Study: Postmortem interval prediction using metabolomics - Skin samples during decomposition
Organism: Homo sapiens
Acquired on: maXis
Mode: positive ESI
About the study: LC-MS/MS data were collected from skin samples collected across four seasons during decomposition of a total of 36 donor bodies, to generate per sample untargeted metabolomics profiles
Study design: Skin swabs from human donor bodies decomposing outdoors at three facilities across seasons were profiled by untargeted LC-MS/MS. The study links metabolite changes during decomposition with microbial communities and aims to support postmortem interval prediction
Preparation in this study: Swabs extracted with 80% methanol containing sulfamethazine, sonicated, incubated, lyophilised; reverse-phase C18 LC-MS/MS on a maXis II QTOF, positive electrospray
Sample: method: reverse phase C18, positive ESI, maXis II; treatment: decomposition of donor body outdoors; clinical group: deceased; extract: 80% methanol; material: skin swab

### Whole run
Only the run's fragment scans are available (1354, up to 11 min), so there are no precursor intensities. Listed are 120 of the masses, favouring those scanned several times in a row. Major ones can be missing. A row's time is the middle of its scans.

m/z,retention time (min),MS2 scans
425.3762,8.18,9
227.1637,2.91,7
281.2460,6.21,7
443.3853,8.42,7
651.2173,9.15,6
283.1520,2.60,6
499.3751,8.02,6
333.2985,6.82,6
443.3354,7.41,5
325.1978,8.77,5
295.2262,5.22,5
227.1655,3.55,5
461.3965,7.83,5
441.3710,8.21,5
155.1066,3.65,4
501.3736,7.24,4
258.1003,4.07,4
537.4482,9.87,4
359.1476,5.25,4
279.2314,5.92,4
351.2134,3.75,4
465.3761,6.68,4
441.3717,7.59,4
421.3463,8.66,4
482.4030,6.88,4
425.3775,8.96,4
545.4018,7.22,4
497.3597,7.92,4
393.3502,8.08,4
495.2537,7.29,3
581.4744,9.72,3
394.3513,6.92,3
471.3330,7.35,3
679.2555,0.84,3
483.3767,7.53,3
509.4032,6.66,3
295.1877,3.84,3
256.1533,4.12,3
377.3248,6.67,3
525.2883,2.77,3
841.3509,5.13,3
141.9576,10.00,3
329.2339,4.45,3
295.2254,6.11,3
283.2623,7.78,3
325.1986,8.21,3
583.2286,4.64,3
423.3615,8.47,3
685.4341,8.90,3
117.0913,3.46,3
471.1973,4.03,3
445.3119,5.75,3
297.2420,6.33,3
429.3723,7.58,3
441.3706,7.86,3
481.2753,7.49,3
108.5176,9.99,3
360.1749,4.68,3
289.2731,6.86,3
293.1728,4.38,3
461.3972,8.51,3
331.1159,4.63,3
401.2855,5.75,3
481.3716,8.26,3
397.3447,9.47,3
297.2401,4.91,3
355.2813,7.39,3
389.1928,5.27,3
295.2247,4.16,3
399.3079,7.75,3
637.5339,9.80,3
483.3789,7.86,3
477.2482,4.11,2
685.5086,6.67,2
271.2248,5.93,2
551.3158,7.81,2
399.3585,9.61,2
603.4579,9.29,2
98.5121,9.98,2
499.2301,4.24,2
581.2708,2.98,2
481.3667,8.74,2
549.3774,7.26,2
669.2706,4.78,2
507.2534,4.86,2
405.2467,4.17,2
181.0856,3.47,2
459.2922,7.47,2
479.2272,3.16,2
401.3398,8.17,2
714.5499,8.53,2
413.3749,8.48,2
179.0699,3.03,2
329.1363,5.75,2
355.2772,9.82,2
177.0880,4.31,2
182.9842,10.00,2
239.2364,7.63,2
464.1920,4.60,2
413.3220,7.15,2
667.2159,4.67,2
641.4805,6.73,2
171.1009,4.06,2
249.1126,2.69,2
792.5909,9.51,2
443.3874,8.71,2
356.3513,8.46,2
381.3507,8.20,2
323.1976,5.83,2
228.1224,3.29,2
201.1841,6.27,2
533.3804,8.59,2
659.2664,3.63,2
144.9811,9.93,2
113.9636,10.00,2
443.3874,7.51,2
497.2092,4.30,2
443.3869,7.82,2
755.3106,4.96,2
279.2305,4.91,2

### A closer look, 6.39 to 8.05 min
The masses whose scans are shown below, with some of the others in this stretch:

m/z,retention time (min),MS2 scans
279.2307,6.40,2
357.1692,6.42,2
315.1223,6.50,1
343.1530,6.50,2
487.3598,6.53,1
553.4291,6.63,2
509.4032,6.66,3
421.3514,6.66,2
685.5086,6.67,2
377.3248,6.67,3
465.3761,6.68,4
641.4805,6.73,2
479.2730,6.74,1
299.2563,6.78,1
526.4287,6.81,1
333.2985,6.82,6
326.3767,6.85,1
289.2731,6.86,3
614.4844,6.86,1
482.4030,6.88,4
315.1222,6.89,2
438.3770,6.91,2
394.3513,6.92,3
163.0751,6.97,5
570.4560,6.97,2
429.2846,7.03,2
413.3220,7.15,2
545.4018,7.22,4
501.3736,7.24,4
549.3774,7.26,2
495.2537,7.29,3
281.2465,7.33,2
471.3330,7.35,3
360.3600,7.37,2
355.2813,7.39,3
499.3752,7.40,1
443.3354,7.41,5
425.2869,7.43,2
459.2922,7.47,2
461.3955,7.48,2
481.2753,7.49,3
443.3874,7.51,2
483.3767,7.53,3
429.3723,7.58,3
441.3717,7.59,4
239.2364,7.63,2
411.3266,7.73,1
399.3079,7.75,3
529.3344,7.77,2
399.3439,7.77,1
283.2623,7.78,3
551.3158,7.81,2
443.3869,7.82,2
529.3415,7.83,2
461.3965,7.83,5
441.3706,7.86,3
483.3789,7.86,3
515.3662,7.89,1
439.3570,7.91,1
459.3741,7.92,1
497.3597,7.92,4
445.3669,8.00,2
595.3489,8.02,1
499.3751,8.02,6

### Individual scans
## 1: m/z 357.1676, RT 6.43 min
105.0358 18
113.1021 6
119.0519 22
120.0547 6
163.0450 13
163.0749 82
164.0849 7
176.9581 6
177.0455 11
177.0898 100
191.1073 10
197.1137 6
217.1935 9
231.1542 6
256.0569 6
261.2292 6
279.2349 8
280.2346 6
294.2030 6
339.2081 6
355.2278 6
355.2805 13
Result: Ion formula probably C21H25O5+. (p = 0.85).
Ranked candidates: Hexahydrocurcumin, COc1cc(CCC(=O)CC(O)CCc2ccc(O)c(OC)c2)ccc1O as [M+H-H2O]+ (0.24); 3-(3-benzoyloxypropoxy)propyl 4-methylbenzoate, Cc1ccc(C(=O)OCCCOCCCOC(=O)c2ccccc2)cc1 as [M+H]+ (0.07); something else (0.69)

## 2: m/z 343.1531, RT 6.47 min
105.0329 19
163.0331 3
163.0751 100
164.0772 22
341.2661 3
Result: [M+H]+ of C20H22O5; best candidate, uncertain: Di(propylene glycol) dibenzoate, CC(COCC(C)OC(=O)c1ccccc1)OC(=O)c1ccccc1. (p = 0.61). Class: Benzene and substituted derivatives.
Ranked candidates for C20H22O5 [M+H]+: Di(propylene glycol) dibenzoate, CC(COCC(C)OC(=O)c1ccccc1)OC(=O)c1ccccc1 (0.61); 2-(2-benzoyloxypropoxy)propyl benzoate, CC(COC(=O)c1ccccc1)OCC(C)OC(=O)c1ccccc1 (0.11); 3-(3-benzoyloxypropoxy)propyl benzoate, O=C(OCCCOCCCOC(=O)c1ccccc1)c1ccccc1 (0.10); 2-(1-benzoyloxypropan-2-yloxy)propyl benzoate, CC(COC(=O)c1ccccc1)OC(C)COC(=O)c1ccccc1 (0.09); something else (0.09)

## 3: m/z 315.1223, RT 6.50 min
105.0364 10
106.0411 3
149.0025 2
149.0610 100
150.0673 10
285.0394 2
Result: [M+H]+ of C18H18O5, probably Diethylene glycol dibenzoate, O=C(OCCOCCOC(=O)c1ccccc1)c1ccccc1. (p = 0.83).
Ranked candidates for C18H18O5 [M+H]+: Diethylene glycol dibenzoate, O=C(OCCOCCOC(=O)c1ccccc1)c1ccccc1 (0.83); something else (0.17)

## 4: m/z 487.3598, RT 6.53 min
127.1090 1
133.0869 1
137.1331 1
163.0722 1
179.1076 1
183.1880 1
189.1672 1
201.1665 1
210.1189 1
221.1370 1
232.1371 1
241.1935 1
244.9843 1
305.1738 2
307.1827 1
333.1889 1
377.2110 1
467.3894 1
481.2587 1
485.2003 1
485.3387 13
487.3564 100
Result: Ion formula probably C25H52NaO7+. This ion alone may not settle the call.

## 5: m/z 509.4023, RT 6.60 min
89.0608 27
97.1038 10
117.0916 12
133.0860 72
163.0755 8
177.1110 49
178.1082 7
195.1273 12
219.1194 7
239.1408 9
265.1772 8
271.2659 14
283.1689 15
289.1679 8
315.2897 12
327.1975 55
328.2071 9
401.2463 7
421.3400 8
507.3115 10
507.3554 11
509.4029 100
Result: Ion formula probably C27H57O8+. A better scan would help confirm this. (p = 0.78).
Ranked candidates for C27H56O8 [M+H]+: CCCCCCCCCCCCCOCCOCCOCCOCCOCCOCCOCCO (0.04); CCCCCCCOCCOCCOCCOCCOCCOCCOCCOCCCCCC (0.03); CCCCCCCCOCCOCCOCCOCCOCCOCCOCCOCCCCC (0.03); CCCCCCCCCCCCC(COCCOCCOCCOCCOCCOCCO)OC (0.03); CCCCCCCCC(CCCC)OCCOCCOCCOCCOCCOCCOCCO (0.03); something else (0.84)

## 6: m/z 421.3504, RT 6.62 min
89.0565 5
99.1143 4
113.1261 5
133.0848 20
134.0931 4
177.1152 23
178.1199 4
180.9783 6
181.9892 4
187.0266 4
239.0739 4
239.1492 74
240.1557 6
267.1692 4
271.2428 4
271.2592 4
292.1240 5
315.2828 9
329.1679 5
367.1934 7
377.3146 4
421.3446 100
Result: Ranked ion formulas (unconfirmed): C24H45N4O2+, score 0.09.

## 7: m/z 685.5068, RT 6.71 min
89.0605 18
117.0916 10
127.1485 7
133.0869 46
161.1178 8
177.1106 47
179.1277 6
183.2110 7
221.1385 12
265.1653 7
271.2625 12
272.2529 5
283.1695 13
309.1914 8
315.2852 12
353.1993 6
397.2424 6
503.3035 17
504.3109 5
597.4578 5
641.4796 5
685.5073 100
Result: Ion formula probably C35H73O12+. (p = 0.54).
Ranked candidates for C35H72O12 [M+H]+: CCCCCCCCCCCCCOCCOCCOCCOCCOCCOCCOCCOCCOCCOCCOCCO (0.41); something else (0.59)

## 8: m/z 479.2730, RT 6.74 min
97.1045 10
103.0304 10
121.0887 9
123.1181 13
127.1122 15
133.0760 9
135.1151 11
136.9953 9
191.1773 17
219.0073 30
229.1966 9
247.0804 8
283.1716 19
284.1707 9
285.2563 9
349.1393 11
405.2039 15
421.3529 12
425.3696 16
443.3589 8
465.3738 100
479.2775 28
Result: Low-mass fragments fit 123.1181 C9H15+.

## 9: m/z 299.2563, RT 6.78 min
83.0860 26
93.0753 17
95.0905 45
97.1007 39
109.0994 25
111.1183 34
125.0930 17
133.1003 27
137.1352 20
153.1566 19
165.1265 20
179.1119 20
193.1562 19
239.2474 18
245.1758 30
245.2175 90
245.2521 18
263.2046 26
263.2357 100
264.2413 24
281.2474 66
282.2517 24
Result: Mass differences fit H2O to 281.2474, 2 H2O to 263.2357. Low-mass fragments fit 111.1183 C8H15+, 97.1007 C7H13+, 83.0860 C6H11+.

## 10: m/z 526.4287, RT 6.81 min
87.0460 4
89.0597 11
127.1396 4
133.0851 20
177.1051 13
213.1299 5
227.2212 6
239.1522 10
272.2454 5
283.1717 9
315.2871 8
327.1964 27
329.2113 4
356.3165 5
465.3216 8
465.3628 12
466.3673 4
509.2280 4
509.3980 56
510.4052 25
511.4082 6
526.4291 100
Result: Ion formula probably C27H60NO8+. A better scan would help confirm this.

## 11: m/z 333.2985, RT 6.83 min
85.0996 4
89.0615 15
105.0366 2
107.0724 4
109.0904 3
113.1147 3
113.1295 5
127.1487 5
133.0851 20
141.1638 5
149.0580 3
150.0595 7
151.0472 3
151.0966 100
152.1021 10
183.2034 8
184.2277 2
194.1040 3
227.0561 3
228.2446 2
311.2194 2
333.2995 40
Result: Tentatively 2-[2-(2-tridecoxyethoxy)ethoxy]ethanol, CCCCCCCCCCCCCOCCOCCOCCO or a related isomer (C19H40O4, [M+H]+). (p = 0.51). Class: Organooxygen compounds.
Ranked candidates for C19H40O4 [M+H]+: 2-[2-(2-tridecoxyethoxy)ethoxy]ethanol, CCCCCCCCCCCCCOCCOCCOCCO (0.41); something else (0.59)

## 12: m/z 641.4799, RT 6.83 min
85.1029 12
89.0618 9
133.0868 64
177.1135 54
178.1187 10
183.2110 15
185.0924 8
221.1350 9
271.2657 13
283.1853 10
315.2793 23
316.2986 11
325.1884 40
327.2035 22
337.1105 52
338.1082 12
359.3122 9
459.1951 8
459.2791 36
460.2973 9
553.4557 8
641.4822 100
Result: Ion formula probably C33H69O11+. (p = 0.57).
Ranked candidates for C33H68O11 [M+H]+: C13-Alcohol-10-ethoxylate, CCCCCCCCCCCCCOCCOCCOCCOCCOCCOCCOCCOCCOCCOCCO (0.25); CCCCCCCCCCCC(C)OCCOCCOCCOCCOCCOCCOCCOCCOCCOCCO (0.07); CCCCCCCOCCOCCOCCOCCOCC(O)COCCOCCOCCOCCOCCCCCCC (0.04); CCCCCCCOCCOCCOCCOCCOCCOCCOCCOCCOCCOCCOCCCCCC (0.04); CC(C)CCCCCCCCCCOCCOCCOCCOCCOCCOCCOCCOCCOCCOCCO (0.03); something else (0.57)

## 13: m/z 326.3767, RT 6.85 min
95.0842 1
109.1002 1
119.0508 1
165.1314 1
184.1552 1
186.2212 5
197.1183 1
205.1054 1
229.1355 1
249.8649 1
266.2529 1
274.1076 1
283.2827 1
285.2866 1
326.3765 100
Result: Tentatively Didecyl-dimethylammonium, CCCCCCCCCC[N+](C)(C)CCCCCCCCCC or a related isomer (C22H48N, [M]+).

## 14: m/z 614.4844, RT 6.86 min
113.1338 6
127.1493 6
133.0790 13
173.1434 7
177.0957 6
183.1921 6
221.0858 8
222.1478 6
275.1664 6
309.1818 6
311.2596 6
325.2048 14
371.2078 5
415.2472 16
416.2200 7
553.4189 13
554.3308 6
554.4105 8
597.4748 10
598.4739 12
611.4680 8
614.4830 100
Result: Ion formula probably C31H68NO10+. A better scan would help confirm this.

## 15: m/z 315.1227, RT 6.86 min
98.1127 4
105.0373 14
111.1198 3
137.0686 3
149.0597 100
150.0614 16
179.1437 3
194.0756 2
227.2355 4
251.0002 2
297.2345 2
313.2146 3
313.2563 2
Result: [M+H]+ of C18H18O5; best candidate, uncertain: Diethylene glycol dibenzoate, O=C(OCCOCCOC(=O)c1ccccc1)c1ccccc1. A better scan would help confirm this. (p = 0.62).
Ranked candidates for C18H18O5 [M+H]+: Diethylene glycol dibenzoate, O=C(OCCOCCOC(=O)c1ccccc1)c1ccccc1 (0.62); something else (0.38)

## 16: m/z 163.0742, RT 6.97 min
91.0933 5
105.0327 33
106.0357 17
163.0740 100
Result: Ion formula C10H11O2+; adduct and structure open. A better scan would help confirm this. (p = 0.98).
Ranked candidates for C10H10O2 [M+H]+: Benzoylacetone, CC(=O)CC(=O)c1ccccc1 (0.37); Allyl benzoate, C=CCOC(=O)c1ccccc1 (0.16); something else (0.47)

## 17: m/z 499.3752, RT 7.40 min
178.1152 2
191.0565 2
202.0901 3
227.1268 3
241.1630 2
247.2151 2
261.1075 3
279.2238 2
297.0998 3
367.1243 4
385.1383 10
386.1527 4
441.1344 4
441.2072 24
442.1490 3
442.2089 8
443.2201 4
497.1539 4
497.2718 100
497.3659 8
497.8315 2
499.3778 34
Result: Ion formula probably C32H51O4+. A better scan would help confirm this. Some main peaks are unassigned, so the spectrum may be mixed.

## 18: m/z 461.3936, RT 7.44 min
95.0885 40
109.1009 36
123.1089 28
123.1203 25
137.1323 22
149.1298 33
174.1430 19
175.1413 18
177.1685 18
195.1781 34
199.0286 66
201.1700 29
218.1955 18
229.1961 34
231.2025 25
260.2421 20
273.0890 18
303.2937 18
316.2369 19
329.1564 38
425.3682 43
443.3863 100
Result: Mass differences fit H2O to 443.3863. Ion formula probably C30H53O3+. A better scan would help confirm this. Some main peaks are unassigned, so the spectrum may be mixed.

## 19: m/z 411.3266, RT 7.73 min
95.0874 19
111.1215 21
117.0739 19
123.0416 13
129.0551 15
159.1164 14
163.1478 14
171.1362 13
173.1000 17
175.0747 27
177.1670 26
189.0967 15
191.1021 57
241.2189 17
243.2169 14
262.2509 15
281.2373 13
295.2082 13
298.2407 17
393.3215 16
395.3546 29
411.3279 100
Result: Ion formula probably C28H43O2+. Some main peaks are unassigned, so the spectrum may be mixed.

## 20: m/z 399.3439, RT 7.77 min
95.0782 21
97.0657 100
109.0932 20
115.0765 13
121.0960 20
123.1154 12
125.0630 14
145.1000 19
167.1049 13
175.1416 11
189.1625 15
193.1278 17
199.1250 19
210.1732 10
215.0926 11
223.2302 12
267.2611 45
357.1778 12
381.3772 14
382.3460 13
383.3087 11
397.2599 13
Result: Ion formula probably C24H47O4+. A better scan would help confirm this.

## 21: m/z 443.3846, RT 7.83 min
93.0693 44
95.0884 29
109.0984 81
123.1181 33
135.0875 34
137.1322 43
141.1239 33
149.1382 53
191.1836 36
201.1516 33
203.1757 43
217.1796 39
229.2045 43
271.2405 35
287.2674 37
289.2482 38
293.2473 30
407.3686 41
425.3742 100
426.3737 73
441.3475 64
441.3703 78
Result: Mass differences fit H2O to 425.3742. Low-mass fragments fit 149.1382 C5H17N4O+, 123.1181 C9H15+.

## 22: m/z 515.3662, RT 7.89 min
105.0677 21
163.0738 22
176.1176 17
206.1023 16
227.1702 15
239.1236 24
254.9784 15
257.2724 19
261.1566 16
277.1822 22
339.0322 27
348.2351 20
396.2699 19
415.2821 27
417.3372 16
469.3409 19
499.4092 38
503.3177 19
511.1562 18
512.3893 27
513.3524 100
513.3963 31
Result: Ion formula probably C32H51O5+. A better scan would help confirm this.

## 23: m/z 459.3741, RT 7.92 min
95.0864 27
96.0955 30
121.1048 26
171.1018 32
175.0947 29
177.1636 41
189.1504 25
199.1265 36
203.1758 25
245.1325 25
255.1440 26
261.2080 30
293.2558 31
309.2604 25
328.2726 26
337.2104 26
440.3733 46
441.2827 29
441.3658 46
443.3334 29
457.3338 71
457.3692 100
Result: Mass differences fit H2O to 441.3658. Low-mass fragments fit 95.0864 C7H11+.

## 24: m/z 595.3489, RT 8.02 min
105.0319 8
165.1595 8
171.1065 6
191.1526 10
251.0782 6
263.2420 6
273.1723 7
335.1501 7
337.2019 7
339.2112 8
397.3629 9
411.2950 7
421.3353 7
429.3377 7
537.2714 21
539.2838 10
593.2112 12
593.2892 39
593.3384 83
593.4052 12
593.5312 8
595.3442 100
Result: Mass differences fit C4H8 to 539.2838. Ion formula probably C30H52NaO10+. This ion alone may not settle the call.

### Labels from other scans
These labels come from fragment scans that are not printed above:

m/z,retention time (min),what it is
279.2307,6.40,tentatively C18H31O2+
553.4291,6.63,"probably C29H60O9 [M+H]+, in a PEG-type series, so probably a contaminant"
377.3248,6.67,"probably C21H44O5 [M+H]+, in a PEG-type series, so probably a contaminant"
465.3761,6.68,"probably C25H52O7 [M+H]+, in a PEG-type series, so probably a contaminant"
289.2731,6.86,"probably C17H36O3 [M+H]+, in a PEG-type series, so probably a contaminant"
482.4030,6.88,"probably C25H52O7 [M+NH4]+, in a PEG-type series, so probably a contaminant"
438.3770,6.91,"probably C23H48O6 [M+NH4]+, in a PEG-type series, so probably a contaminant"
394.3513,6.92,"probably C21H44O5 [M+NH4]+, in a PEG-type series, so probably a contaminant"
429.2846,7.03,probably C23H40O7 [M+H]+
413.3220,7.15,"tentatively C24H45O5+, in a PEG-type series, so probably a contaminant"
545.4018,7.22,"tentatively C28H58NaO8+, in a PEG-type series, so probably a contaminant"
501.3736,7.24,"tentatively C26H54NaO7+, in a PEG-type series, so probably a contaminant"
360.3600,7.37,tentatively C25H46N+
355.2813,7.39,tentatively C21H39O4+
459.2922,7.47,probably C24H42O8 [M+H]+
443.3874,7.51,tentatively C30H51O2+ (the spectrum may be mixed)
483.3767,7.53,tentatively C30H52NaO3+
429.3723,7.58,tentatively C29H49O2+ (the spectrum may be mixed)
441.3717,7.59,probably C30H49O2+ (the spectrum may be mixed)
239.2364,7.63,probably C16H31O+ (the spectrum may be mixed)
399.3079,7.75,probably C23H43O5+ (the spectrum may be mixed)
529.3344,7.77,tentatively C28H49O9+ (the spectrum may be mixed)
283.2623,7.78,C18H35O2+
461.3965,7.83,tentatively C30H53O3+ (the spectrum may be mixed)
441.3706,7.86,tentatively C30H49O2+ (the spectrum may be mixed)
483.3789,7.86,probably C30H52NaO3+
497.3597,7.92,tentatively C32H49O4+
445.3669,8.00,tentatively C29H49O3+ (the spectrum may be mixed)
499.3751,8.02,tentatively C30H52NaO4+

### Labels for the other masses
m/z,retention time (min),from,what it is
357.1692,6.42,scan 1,tentatively C21H25O5+
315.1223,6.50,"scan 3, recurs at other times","likely Diethylene glycol dibenzoate, C18H18O5 [M+H]+, usually a lab contaminant (perhaps background, or a peak's tail)"
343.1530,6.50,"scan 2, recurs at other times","tentatively Di(propylene glycol) dibenzoate, C20H22O5 [M+H]+, usually a lab contaminant (perhaps background, or a peak's tail)"
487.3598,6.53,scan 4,tentatively C25H52NaO7+
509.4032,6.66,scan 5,"tentatively C27H57O8+, in a PEG-type series, so probably a contaminant"
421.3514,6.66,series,"likely an ethoxylated polymer, in a series with steps of C2H4O"
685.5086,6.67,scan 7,tentatively C35H73O12+
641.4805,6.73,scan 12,tentatively C33H69O11+
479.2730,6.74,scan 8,unlabelled
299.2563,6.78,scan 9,unlabelled
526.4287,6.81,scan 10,"tentatively C27H60NO8+, in a PEG-type series, so probably a contaminant"
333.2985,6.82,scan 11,"tentatively 2-[2-(2-tridecoxyethoxy)ethoxy]ethanol or an isomer, C19H40O4 [M+H]+, usually a lab contaminant"
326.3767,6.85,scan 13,"tentatively Didecyl-dimethylammonium or an isomer, C22H48N [M]+, usually a lab contaminant"
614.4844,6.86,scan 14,"tentatively C31H68NO10+, in a PEG-type series, so probably a contaminant"
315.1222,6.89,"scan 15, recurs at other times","tentatively Diethylene glycol dibenzoate, C18H18O5 [M+H]+, usually a lab contaminant (perhaps background, or a peak's tail)"
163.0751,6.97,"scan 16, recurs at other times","probably C10H11O2+ (perhaps background, or a peak's tail)"
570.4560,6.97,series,"likely an ethoxylated polymer, in a series with steps of C2H4O"
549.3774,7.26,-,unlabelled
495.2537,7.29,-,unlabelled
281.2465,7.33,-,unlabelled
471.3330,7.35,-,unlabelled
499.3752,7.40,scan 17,tentatively C32H51O4+ (the spectrum may be mixed)
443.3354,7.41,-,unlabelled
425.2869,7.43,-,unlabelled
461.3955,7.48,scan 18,tentatively C30H53O3+ (the spectrum may be mixed)
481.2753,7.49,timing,probably [M+Na]+ of the molecule that gives 459.2922 (C24H42O8)
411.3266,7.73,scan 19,tentatively C28H43O2+ (the spectrum may be mixed)
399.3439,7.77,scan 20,tentatively C24H47O4+
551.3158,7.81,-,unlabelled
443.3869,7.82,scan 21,unlabelled
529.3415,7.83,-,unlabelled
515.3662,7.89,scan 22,tentatively C32H51O5+
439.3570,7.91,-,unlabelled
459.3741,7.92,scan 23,unlabelled
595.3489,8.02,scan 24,tentatively C30H52NaO10+

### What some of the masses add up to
- At 7.47 min, 2 masses probably come from one molecule, C24H42O8: 459.2922 [M+H]+ and 481.2753 [M+Na]+.